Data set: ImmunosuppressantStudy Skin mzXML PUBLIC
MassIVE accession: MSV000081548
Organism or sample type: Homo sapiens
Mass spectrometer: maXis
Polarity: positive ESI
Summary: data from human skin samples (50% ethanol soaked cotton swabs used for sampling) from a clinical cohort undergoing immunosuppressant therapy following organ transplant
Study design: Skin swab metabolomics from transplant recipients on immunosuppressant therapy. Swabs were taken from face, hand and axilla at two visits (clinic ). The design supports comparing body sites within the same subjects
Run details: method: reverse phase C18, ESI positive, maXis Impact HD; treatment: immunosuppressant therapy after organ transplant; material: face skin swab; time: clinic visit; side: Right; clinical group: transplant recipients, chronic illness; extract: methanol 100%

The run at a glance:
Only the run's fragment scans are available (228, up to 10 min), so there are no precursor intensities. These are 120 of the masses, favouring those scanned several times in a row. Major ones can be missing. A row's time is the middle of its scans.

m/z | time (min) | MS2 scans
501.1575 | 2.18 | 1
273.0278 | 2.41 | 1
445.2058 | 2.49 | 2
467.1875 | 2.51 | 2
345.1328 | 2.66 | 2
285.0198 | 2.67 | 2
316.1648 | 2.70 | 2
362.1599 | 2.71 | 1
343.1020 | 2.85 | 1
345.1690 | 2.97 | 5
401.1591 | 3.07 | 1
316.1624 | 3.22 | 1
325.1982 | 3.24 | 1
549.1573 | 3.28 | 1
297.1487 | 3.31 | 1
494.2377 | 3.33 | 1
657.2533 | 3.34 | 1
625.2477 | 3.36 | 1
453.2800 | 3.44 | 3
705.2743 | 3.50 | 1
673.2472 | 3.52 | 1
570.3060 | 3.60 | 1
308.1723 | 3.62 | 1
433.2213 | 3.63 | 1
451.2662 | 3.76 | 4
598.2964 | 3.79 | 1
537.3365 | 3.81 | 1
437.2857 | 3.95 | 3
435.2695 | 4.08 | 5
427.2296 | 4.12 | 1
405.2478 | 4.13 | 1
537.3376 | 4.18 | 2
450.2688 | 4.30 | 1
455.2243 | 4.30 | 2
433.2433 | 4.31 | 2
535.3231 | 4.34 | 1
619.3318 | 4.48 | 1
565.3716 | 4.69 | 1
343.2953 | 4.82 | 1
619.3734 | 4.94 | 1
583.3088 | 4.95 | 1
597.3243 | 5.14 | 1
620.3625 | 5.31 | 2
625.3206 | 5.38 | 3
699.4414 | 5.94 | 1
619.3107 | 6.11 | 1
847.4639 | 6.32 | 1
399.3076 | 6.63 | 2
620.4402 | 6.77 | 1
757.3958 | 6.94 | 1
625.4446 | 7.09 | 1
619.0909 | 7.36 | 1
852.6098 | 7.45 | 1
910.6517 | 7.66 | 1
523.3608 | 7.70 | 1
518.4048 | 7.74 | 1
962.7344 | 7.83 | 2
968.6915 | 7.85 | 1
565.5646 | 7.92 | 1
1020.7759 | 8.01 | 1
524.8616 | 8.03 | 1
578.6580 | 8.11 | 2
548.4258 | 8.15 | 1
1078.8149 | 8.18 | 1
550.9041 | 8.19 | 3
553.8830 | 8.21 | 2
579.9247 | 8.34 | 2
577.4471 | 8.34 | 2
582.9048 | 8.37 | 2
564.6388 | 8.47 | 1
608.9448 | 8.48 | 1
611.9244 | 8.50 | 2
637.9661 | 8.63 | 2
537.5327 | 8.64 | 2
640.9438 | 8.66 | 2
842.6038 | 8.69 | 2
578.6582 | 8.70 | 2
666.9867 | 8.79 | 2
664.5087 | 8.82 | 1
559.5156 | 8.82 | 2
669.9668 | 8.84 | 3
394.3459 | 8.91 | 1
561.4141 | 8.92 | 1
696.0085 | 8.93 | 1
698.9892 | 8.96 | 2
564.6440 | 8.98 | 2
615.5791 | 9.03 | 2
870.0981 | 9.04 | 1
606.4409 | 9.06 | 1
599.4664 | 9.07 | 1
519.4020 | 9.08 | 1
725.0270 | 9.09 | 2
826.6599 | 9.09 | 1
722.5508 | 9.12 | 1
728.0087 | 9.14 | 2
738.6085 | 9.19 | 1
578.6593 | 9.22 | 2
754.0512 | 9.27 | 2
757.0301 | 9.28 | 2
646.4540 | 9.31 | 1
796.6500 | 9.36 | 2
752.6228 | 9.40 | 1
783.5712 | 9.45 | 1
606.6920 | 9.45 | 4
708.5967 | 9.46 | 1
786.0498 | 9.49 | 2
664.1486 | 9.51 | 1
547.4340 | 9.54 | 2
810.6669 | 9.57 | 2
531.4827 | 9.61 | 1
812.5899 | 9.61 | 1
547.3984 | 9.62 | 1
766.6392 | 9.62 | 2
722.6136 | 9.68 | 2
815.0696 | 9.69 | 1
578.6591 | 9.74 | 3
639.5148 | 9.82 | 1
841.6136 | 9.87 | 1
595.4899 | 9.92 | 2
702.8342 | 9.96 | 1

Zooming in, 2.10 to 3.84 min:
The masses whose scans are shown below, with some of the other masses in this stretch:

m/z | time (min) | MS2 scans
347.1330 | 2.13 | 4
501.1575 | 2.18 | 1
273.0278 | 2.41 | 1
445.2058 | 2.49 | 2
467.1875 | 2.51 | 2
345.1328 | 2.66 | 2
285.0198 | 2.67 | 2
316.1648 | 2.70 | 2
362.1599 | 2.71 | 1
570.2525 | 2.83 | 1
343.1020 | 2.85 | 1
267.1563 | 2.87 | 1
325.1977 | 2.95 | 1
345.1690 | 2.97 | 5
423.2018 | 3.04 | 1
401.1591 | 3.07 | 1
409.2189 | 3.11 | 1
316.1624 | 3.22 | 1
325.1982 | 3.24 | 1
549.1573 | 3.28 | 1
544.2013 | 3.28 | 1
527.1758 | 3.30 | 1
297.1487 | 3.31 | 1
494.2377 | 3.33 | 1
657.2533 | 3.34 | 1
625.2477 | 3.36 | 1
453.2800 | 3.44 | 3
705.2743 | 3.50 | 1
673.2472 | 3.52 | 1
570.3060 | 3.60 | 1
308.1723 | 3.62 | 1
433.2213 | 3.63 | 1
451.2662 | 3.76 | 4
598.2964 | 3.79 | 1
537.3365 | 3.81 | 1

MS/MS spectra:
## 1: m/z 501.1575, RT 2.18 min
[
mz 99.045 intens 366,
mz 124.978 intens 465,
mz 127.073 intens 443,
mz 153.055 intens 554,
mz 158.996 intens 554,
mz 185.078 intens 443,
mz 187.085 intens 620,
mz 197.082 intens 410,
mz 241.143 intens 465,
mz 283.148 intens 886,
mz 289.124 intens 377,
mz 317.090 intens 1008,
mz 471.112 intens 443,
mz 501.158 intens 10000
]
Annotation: Best ion formula, uncertain: C20H30NaO13+. A better scan would help confirm this.
Peak assignments: 501.158 C20H30NaO13+ (precursor); 471.112 C18H24NaO13+ loss of C2H6; 289.124 C11H22NaO7+; 197.082 C10H13O4+; 185.078 C7H14NaO4+; 153.055 C8H9O3+; 127.073 C5H12NaO2+; 99.045 C5H7O2+

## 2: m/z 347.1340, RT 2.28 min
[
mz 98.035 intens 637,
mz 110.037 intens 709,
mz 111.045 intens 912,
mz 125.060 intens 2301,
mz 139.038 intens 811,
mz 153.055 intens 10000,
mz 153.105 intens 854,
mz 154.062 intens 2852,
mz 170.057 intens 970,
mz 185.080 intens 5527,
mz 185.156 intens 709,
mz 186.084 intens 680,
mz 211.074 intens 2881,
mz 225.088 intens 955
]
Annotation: C15H23O9+; most likely C15H22O9 as [M+H]+. No structure assigned.
Possible structures for C15H22O9 [M+H]+ (probability): COc1cc(COC2OC(CO)C(O)C(O)C2O)cc(OC)c1O (0.45); none of these (0.55)
Peak assignments: 211.074 C14H11O2+; 185.080 C9H13O4+; 154.062 C8H10O3+•; 153.055 C8H9O3+; 125.060 C7H9O2+; 111.045 C6H7O2+

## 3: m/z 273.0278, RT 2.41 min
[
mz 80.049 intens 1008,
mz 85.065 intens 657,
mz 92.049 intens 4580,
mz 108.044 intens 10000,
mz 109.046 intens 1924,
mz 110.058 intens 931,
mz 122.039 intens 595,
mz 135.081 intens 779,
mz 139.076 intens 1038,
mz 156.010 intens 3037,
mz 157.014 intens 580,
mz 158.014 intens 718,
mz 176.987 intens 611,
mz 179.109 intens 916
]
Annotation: By mass alone: 92.049 C6H6N+, 85.065 C5H9O+, 80.049 C5H6N+. Formula: undetermined. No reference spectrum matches.

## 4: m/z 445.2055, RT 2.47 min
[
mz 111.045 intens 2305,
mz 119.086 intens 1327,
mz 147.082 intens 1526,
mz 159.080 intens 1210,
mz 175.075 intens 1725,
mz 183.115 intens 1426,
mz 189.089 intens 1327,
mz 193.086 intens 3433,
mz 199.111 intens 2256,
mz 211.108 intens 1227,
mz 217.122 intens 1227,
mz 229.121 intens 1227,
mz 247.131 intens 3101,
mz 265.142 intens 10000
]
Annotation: [M+H]+ of C21H32O10; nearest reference CC(C=CC1(O)C2(C)COC1(C)CC(OC1OC(CO)C(O)C(O)C1O)C2)=CC(=O)O, or a close isomer. (Lipids and lipid-like molecules / Prenol lipids).
Peak assignments: 265.142 C15H21O4+; 247.131 C15H19O3+; 229.121 C15H17O2+; 217.122 C14H17O2+; 199.111 C14H15O+; 193.086 C11H13O3+; 175.075 C11H11O2+; 159.080 C11H11O+; 119.086 C9H11+; 111.045 C6H7O2+

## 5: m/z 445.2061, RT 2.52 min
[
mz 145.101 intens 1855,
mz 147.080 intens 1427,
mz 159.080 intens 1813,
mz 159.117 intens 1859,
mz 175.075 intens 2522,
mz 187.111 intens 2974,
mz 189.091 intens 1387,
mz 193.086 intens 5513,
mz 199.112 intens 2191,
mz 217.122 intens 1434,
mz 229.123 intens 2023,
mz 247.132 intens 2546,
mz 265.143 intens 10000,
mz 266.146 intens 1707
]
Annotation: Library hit: CC(C=CC1(O)C2(C)COC1(C)CC(OC1OC(CO)C(O)C(O)C1O)C2)=CC(=O)O; C21H32O10; [M+H]+. Regioisomers cannot be ruled out by MS2. Compound class: Prenol lipids.
Peak assignments: 265.143 C15H21O4+; 247.132 C15H19O3+; 229.123 C15H17O2+; 217.122 C14H17O2+; 199.112 C14H15O+; 193.086 C11H13O3+; 189.091 C12H13O2+; 187.111 C13H15O+; 175.075 C11H11O2+; 159.117 C12H15+; 159.080 C11H11O+; 147.080 C10H11O+; 145.101 C11H13+

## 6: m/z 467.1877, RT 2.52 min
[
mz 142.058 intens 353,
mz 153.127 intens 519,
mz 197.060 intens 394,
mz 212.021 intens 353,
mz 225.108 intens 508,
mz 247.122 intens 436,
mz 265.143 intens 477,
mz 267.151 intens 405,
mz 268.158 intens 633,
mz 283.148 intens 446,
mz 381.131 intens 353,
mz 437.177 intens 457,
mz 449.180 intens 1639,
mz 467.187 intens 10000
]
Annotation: Comes out with scan 5, and the two masses fit one molecule, C21H32O10, as [M+H]+ there and [M+Na]+ here. The ion is then C21H32NaO10+.

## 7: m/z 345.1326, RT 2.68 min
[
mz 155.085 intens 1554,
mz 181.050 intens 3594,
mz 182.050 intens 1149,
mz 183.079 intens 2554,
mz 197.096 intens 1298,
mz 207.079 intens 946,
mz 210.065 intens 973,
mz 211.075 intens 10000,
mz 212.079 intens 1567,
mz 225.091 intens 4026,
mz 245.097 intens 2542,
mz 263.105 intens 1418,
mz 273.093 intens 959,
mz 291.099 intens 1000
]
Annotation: C19H21O6+; most likely C19H20O6 as [M+H]+. No structure assigned.
Possible structures for C19H20O6 [M+H]+ (probability): carpinontriol B, O=C1CCc2ccc(O)c(c2)-c2cc(ccc2O)CC(O)C(O)C1O (0.14); Carpinontriol A, O=C1CC(O)C(O)Cc2ccc(O)c(c2)-c2cc(ccc2O)CC1O (0.11); O=C1CC(O)Cc2ccc(O)c(c2)-c2cc(ccc2O)CC(O)C1O (0.05); none of these (0.70)
Peak assignments: 263.105 C18H15O2+; 245.097 C18H13O+; 225.091 C15H13O2+; 211.075 C14H11O2+; 197.096 C14H13O+; 183.079 C13H11O+; 181.050 C9H9O4+; 155.085 C12H11+

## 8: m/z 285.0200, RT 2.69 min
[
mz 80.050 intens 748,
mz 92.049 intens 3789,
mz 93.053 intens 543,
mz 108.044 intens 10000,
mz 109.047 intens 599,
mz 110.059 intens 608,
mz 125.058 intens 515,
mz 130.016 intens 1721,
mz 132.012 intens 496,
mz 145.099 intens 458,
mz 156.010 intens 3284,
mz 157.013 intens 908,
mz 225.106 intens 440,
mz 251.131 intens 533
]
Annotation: [M+H]+ of C10H9ClN4O2S. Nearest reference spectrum Sulfachloropyridazine, Nc1ccc(S(=O)(=O)Nc2ccc(Cl)nn2)cc1; the fit is partial, so an isomer is as likely. Class: Benzene and substituted derivatives.
Peak assignments: 156.010 C4H4N4OS+•; 130.016 C4H5ClN3+; 110.059 C6H8NO+; 108.044 C6H6NO+; 92.049 C6H6N+; 80.050 C5H6N+

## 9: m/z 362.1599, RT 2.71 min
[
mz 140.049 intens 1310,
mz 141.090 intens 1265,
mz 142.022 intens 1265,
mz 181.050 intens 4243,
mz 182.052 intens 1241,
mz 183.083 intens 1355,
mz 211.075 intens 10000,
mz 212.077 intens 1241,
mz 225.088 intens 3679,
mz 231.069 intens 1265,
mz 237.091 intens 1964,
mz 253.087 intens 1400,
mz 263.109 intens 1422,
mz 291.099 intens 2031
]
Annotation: Elutes with scan 7, and together they fit one molecule, C19H20O6, as [M+H]+ there and [M+NH4]+ here. The ion is then C19H24NO6+.
Possible structures for C19H20O6 [M+NH4]+ (probability): Carpinontriol A, O=C1CC(O)C(O)Cc2ccc(O)c(c2)-c2cc(ccc2O)CC1O (0.10); none of these (0.90)
Peak assignments: 253.087 C16H13O3+; 237.091 C16H13O2+; 231.069 C16H9NO+•; 211.075 C14H11O2+; 181.050 C9H9O4+; 141.090 C8H13O2+; 140.049 C10H6N+

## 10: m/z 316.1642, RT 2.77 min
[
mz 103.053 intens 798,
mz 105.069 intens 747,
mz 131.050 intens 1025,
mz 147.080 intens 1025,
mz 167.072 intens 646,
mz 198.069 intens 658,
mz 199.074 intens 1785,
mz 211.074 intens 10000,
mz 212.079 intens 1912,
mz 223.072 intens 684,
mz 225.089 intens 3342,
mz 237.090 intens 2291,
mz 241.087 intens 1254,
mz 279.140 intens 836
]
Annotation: Likely metal adduct ion.

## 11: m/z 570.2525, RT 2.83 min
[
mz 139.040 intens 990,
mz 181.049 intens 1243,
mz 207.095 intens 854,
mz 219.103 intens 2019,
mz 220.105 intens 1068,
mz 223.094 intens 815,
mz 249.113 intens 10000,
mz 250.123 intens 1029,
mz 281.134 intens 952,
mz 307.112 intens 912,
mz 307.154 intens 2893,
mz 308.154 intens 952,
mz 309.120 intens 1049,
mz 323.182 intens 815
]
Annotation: C27H40NO12+; most likely C27H36O12 as [M+NH4]+. No structure assigned.
Possible structures for C27H36O12 [M+NH4]+ (probability): Lyoniside, COc1cc(C2c3c(cc(OC)c(O)c3OC)CC(CO)C2COC2OCC(O)C(O)C2O)cc(OC)c1O (0.15); COc1cc(C2c3c(cc(OC)c(OC4OCC(O)C(O)C4O)c3OC)CC(CO)C2CO)cc(OC)c1O (0.04); none of these (0.81)
Peak assignments: 309.120 C15H19NO6+•; 307.154 C17H23O5+; 307.112 C23H15O+; 281.134 C22H17+; 250.123 C17H16NO+; 249.113 C14H17O4+; 219.103 C13H15O3+; 181.049 C9H9O4+

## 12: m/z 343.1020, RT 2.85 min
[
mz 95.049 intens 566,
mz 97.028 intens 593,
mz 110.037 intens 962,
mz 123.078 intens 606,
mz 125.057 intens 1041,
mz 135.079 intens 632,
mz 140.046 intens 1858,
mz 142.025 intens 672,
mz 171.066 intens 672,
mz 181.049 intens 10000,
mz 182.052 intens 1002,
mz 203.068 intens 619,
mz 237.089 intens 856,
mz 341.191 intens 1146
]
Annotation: Best ion formula, uncertain: C15H19O9+.
Peak assignments: 181.049 C9H9O4+; 171.066 C8H11O4+; 140.046 C7H8O3+•; 97.028 C5H5O2+; 95.049 C6H7O+

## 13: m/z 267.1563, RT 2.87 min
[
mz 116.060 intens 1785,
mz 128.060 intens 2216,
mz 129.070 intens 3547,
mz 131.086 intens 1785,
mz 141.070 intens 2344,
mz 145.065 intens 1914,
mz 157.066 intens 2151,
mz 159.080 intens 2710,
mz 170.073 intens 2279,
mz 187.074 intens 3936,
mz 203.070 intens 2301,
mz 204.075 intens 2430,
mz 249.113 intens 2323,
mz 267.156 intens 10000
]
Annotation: Best ion formula, uncertain: C13H24NaO4+. A better scan would help confirm this.

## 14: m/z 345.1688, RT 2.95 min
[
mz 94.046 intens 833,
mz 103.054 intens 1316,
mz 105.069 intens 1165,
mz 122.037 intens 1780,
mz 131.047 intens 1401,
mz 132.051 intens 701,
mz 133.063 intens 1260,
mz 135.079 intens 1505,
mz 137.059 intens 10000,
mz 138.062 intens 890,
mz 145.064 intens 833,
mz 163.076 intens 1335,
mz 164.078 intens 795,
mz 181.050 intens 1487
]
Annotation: C20H25O5+; most likely C20H24O5 as [M+H]+. No structure assigned. A better scan would help confirm this.
Possible structures (probability): 3,4-Divanillyltetrahydrofuran, COc1cc(CC2COCC2Cc2ccc(O)c(OC)c2)ccc1O as [M+H]+ (0.18); Secoisolariciresinol, COc1cc(CC(CO)C(CO)Cc2ccc(O)c(OC)c2)ccc1O as [M+H-H2O]+ (0.07); none of these (0.75)
Peak assignments: 181.050 C9H9O4+; 163.076 C10H11O2+; 145.064 C10H9O+; 137.059 C8H9O2+; 122.037 C7H6O2+•; 103.054 C8H7+

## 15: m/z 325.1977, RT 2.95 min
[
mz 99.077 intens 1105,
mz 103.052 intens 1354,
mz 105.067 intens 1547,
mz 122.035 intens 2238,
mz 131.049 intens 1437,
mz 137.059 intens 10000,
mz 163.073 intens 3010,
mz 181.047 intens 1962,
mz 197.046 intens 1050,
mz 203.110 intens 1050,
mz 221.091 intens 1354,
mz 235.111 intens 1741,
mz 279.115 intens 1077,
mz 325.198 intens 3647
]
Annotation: Formula: undetermined. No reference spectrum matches.

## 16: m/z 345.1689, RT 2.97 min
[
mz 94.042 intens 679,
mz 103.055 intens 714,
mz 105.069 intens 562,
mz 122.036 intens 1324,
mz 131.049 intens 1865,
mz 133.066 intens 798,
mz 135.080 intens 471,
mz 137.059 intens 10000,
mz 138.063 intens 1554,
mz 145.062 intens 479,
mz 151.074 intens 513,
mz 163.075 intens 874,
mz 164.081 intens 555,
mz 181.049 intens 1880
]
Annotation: The ion is C20H25O5+.
Peak assignments: 181.049 C9H9O4+; 163.075 C10H11O2+; 137.059 C8H9O2+; 135.080 C9H11O+; 133.066 C9H9O+; 131.049 C9H7O+; 122.036 C7H6O2+•; 103.055 C8H7+

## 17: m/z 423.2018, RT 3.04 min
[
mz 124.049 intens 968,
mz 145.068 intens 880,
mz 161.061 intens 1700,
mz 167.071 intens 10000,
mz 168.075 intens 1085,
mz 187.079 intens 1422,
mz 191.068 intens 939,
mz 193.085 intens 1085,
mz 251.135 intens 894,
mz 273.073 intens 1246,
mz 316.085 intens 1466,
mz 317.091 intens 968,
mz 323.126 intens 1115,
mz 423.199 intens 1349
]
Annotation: Best ion formula, uncertain: C22H31O8+.
Possible structures for C22H30O8 [M+H]+ (probability): 5,5'-Dimethoxysecoisolariciresinol, COc1cc(CC(CO)C(CO)Cc2cc(OC)c(O)c(OC)c2)cc(OC)c1O (0.39); none of these (0.61)
Peak assignments: 423.199 C22H31O8+ (precursor); 323.126 C20H19O4+; 193.085 C11H13O3+; 167.071 C9H11O3+; 161.061 C10H9O2+

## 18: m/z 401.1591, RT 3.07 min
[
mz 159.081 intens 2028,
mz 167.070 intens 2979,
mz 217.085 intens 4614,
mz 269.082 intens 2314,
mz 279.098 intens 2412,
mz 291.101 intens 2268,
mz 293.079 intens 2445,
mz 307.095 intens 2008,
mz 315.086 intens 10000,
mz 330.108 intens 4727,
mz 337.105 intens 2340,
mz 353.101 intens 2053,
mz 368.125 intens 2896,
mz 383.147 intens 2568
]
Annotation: [M+H-H2O]+ of C22H26O8; a weak lead is syringaresinol, COc1cc(C2OCC3C(c4cc(OC)c(O)c(OC)c4)OCC23)cc(OC)c1O or something close to it.
Possible structures for C22H26O8 [M+H-H2O]+ (probability): syringaresinol, COc1cc(C2OCC3C(c4cc(OC)c(O)c(OC)c4)OCC23)cc(OC)c1O (0.48); none of these (0.52)
Peak assignments: 383.147 C22H23O6+ loss of H2O; 368.125 C21H20O6+•; 353.101 C20H17O6+; 337.105 C20H17O5+; 330.108 C18H18O6+•; 315.086 C17H15O6+ loss of C5H10O; 307.095 C19H15O4+; 291.101 C19H15O3+; 269.082 C16H13O4+; 217.085 C13H13O3+; 167.070 C9H11O3+; 159.081 C11H11O+

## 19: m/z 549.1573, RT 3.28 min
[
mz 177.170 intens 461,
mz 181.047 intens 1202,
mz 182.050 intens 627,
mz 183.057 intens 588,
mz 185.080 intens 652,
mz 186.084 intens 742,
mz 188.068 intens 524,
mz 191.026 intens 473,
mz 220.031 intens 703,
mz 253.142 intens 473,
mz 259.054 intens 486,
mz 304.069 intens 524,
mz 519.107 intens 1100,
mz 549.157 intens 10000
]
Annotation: Best ion formula, uncertain: C24H30NaO13+. A better scan would help confirm this.

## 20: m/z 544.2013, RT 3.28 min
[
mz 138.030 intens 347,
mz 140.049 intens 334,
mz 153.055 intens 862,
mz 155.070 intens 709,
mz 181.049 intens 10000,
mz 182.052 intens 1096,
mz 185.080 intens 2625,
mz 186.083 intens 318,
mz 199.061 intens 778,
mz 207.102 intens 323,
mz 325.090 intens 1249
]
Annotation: [M+NH4]+ of C24H30O13; a weak lead is COc1cc(C(=O)OCC2OC(Oc3cc(OC)c(OC)c(OC)c3)C(O)C(O)C2O)cc(OC)c1O or something close to it. Class: Tannins.
Possible structures for C24H30O13 [M+NH4]+ (probability): COc1cc(C(=O)OCC2OC(Oc3cc(OC)c(OC)c(OC)c3)C(O)C(O)C2O)cc(OC)c1O (0.38); none of these (0.62)
Peak assignments: 325.090 C15H17O8+; 199.061 C9H11O5+; 185.080 C9H13O4+; 181.049 C9H9O4+; 155.070 C8H11O3+; 153.055 C8H9O3+

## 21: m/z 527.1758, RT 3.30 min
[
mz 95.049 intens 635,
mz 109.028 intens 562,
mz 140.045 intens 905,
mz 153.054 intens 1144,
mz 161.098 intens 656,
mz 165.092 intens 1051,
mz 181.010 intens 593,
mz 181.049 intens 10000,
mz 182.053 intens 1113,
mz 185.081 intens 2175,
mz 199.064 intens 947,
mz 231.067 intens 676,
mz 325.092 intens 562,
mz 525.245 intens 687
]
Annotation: Comes out with scan 20, and together they fit one molecule, C24H30O13, as [M+NH4]+ there and [M+H]+ here. So this ion is probably C24H31O13+.
Possible structures for C24H30O13 [M+H]+ (probability): COc1cc(C(=O)OCC2OC(Oc3cc(OC)c(OC)c(OC)c3)C(O)C(O)C2O)cc(OC)c1O (0.22); COc1cc(OC)c(OC2OC(COC(=O)c3cc(OC)c(O)c(OC)c3)C(O)C(O)C2O)c(OC)c1 (in silico) (0.03); none of these (0.75)
Peak assignments: 325.092 C15H17O8+; 185.081 C9H13O4+; 181.049 C9H9O4+; 165.092 C10H13O2+; 109.028 C6H5O2+; 95.049 C6H7O+

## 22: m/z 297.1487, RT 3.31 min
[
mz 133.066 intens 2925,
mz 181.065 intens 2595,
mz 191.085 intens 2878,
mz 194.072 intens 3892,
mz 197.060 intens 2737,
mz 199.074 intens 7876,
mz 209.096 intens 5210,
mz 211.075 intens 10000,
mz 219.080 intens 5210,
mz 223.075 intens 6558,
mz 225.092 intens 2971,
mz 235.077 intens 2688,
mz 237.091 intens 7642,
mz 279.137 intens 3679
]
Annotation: C19H21O3+; most likely C19H20O3 as [M+H]+. No structure assigned.
Peak assignments: 279.137 C19H19O2+ loss of H2O; 237.091 C16H13O2+ loss of C3H8O; 235.077 C16H11O2+; 225.092 C15H13O2+ loss of C4H8O; 223.075 C15H11O2+ loss of C4H10O; 219.080 C16H11O+; 211.075 C14H11O2+ loss of C5H10O; 209.096 C15H13O+ loss of C4H8O2; 197.060 C13H9O2+; 194.072 C14H10O+•; 191.085 C15H11+; 181.065 C13H9O+; 133.066 C9H9O+

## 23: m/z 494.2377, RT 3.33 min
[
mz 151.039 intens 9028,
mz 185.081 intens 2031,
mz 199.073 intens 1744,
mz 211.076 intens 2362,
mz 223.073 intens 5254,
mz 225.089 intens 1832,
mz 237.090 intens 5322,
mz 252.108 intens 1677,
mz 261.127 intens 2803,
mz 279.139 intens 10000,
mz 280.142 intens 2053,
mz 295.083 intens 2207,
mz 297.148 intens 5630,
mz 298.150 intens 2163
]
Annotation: The ion is C25H36NO9+.
Peak assignments: 297.148 C19H21O3+; 295.083 C14H15O7+; 261.127 C19H17O+; 252.108 C9H18NO7+; 237.090 C16H13O2+; 211.076 C14H11O2+; 185.081 C9H13O4+; 151.039 C8H7O3+

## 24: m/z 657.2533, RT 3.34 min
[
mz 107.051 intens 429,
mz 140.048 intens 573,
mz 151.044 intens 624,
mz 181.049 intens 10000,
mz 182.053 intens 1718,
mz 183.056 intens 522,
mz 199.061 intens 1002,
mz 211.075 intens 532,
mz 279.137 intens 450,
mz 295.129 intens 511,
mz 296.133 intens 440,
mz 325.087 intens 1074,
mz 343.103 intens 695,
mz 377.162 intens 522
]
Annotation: Best ion formula, uncertain: C34H41O13+.
Peak assignments: 343.103 C15H19O9+; 325.087 C22H13O3+; 279.137 C19H19O2+; 211.075 C14H11O2+; 199.061 C9H11O5+; 181.049 C9H9O4+

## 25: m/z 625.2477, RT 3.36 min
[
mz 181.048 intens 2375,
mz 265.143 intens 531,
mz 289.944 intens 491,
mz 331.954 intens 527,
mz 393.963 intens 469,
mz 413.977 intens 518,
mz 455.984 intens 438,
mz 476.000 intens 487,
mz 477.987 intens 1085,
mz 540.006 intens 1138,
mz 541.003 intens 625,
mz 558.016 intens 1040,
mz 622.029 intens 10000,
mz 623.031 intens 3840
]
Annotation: Best ion formula, uncertain: C30H41O14+. Some main peaks are unassigned, so the spectrum may be mixed.

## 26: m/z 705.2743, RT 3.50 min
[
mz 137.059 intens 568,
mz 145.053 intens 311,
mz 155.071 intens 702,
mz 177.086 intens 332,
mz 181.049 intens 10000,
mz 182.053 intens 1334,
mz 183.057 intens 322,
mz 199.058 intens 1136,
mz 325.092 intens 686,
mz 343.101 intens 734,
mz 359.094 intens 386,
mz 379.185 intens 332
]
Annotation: C35H45O15+; most likely C35H44O15 as [M+H]+. No structure assigned. Class: Lignan glycosides.
Possible structures for C35H44O15 [M+H]+ (probability): COc1cc(CC(CO)C(CO)Cc2ccc(OC3OC(COC(=O)c4cc(OC)c(O)c(OC)c4)C(O)C(O)C3O)c(OC)c2)ccc1O (in silico) (0.16); none of these (0.84)
Peak assignments: 343.101 C15H19O9+; 325.092 C15H17O8+; 181.049 C9H9O4+; 155.071 C8H11O3+; 137.059 C8H9O2+

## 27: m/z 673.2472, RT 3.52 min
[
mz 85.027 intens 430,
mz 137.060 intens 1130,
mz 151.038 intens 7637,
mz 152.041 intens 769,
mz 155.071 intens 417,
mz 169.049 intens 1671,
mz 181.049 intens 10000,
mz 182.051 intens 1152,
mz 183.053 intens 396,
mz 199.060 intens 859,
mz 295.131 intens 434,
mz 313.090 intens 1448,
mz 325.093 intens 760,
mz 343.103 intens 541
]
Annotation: The ion is C34H41O14+.
Peak assignments: 343.103 C15H19O9+; 325.093 C15H17O8+; 313.090 C14H17O8+; 295.131 C19H19O3+; 199.060 C9H11O5+; 181.049 C9H9O4+; 169.049 C8H9O4+; 155.071 C8H11O3+; 151.038 C8H7O3+; 137.060 C8H9O2+

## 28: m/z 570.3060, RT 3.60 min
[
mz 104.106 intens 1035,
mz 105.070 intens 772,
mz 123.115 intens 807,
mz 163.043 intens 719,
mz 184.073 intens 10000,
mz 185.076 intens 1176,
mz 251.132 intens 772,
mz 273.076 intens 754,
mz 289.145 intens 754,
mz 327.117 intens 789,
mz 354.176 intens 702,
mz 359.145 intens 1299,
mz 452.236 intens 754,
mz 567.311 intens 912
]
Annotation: By mass alone: 105.070 C8H9+. Formula: undetermined. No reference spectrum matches.

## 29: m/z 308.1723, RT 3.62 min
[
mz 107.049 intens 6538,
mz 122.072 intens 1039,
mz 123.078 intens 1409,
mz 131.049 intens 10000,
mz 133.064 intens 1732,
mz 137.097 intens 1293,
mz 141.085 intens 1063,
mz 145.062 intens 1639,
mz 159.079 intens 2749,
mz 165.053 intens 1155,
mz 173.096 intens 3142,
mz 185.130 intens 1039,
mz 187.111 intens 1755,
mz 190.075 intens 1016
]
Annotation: By mass alone: 137.097 C9H13O+. Formula: undetermined. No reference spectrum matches.

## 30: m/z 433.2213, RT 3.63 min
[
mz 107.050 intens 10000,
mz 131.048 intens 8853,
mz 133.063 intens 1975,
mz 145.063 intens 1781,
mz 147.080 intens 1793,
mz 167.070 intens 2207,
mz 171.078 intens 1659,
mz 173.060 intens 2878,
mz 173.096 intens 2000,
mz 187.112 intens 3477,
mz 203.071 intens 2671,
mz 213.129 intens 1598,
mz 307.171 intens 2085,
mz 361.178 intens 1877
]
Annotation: C24H33O7+; most likely C24H32O7 as [M+H]+. No structure assigned.
Possible structures for C24H32O7 [M+H]+ (probability): Oc1ccc(CCCCC(CCc2ccc(O)cc2)OC2OCC(O)C(O)C2O)cc1 (0.24); none of these (0.76)
Peak assignments: 361.178 C24H25O3+; 307.171 C21H23O2+; 203.071 C12H11O3+; 187.112 C13H15O+; 173.096 C12H13O+; 173.060 C11H9O2+; 167.070 C9H11O3+; 147.080 C10H11O+; 131.048 C9H7O+; 107.050 C7H7O+

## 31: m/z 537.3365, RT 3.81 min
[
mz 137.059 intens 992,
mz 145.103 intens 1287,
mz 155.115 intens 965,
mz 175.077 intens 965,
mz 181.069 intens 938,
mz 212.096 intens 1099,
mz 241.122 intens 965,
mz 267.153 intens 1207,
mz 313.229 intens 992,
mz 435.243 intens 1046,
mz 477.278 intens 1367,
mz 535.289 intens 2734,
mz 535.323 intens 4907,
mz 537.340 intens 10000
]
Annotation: Formula: undetermined. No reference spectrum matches.

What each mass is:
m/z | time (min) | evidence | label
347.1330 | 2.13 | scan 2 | probably C15H22O9 [M+H]+
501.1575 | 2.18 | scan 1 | tentatively C20H30NaO13+
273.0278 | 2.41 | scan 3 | not assigned
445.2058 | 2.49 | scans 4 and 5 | putatively CC(C=CC1(O)C2(C)COC1(C)CC(OC1OC(CO)C(O)C(O)C1O)C2)=CC(=O)O or an isomer, C21H32O10 [M+H]+
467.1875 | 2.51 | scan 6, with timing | probably [M+Na]+ of the molecule that gives 445.2058 (C21H32O10)
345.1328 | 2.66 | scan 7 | probably C19H20O6 [M+H]+
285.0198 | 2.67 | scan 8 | tentatively Sulfachloropyridazine or an isomer, C10H9ClN4O2S [M+H]+, often an added standard
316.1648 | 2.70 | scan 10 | probably a metal adduct ion
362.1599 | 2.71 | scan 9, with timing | probably [M+NH4]+ of the molecule that gives 345.1328 (C19H20O6)
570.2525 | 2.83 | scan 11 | probably C27H36O12 [M+NH4]+
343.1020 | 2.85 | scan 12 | tentatively C15H19O9+
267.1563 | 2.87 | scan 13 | tentatively C13H24NaO4+
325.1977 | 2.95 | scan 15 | not assigned
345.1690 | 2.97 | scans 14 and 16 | probably C20H24O5 [M+H]+
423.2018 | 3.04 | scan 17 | tentatively C22H31O8+
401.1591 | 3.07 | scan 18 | tentatively syringaresinol or an isomer, C22H26O8 [M+H-H2O]+
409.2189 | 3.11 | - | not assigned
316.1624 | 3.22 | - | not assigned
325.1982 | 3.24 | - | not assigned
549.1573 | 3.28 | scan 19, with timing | probably [M+Na]+ of the molecule that gives 544.2013 (C24H30O13)
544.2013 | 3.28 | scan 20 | tentatively COc1cc(C(=O)OCC2OC(Oc3cc(OC)c(OC)c(OC)c3)C(O)C(O)C2O)cc(OC)c1O or an isomer, C24H30O13 [M+NH4]+
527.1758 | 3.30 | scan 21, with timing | probably [M+H]+ of the molecule that gives 544.2013 (C24H30O13)
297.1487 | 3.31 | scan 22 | probably C19H20O3 [M+H]+
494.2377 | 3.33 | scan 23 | C25H36NO9+
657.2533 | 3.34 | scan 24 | tentatively C34H41O13+
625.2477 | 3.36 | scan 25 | tentatively C30H41O14+ (the spectrum may be mixed)
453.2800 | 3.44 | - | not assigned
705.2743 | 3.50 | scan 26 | probably C35H44O15 [M+H]+
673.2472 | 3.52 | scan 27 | C34H41O14+
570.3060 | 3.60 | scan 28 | not assigned
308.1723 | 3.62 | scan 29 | not assigned
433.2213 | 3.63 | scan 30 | probably C24H32O7 [M+H]+
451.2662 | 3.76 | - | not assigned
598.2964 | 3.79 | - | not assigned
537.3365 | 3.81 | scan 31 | not assigned

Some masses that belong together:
- At 2.49 min, 2 masses probably come from one molecule, putatively CC(C=CC1(O)C2(C)COC1(C)CC(OC1OC(CO)C(O)C(O)C1O)C2)=CC(=O)O or an isomer (C21H32O10): 445.2058 [M+H]+ and 467.1875 [M+Na]+.
- At 2.66 min, 2 masses probably come from one molecule, C19H20O6: 345.1328 [M+H]+ and 362.1599 [M+NH4]+.
- At 3.28 min, 3 masses probably come from one molecule, tentatively COc1cc(C(=O)OCC2OC(Oc3cc(OC)c(OC)c(OC)c3)C(O)C(O)C2O)cc(OC)c1O or an isomer (C24H30O13): 544.2013 [M+NH4]+, 527.1758 [M+H]+ and 549.1573 [M+Na]+.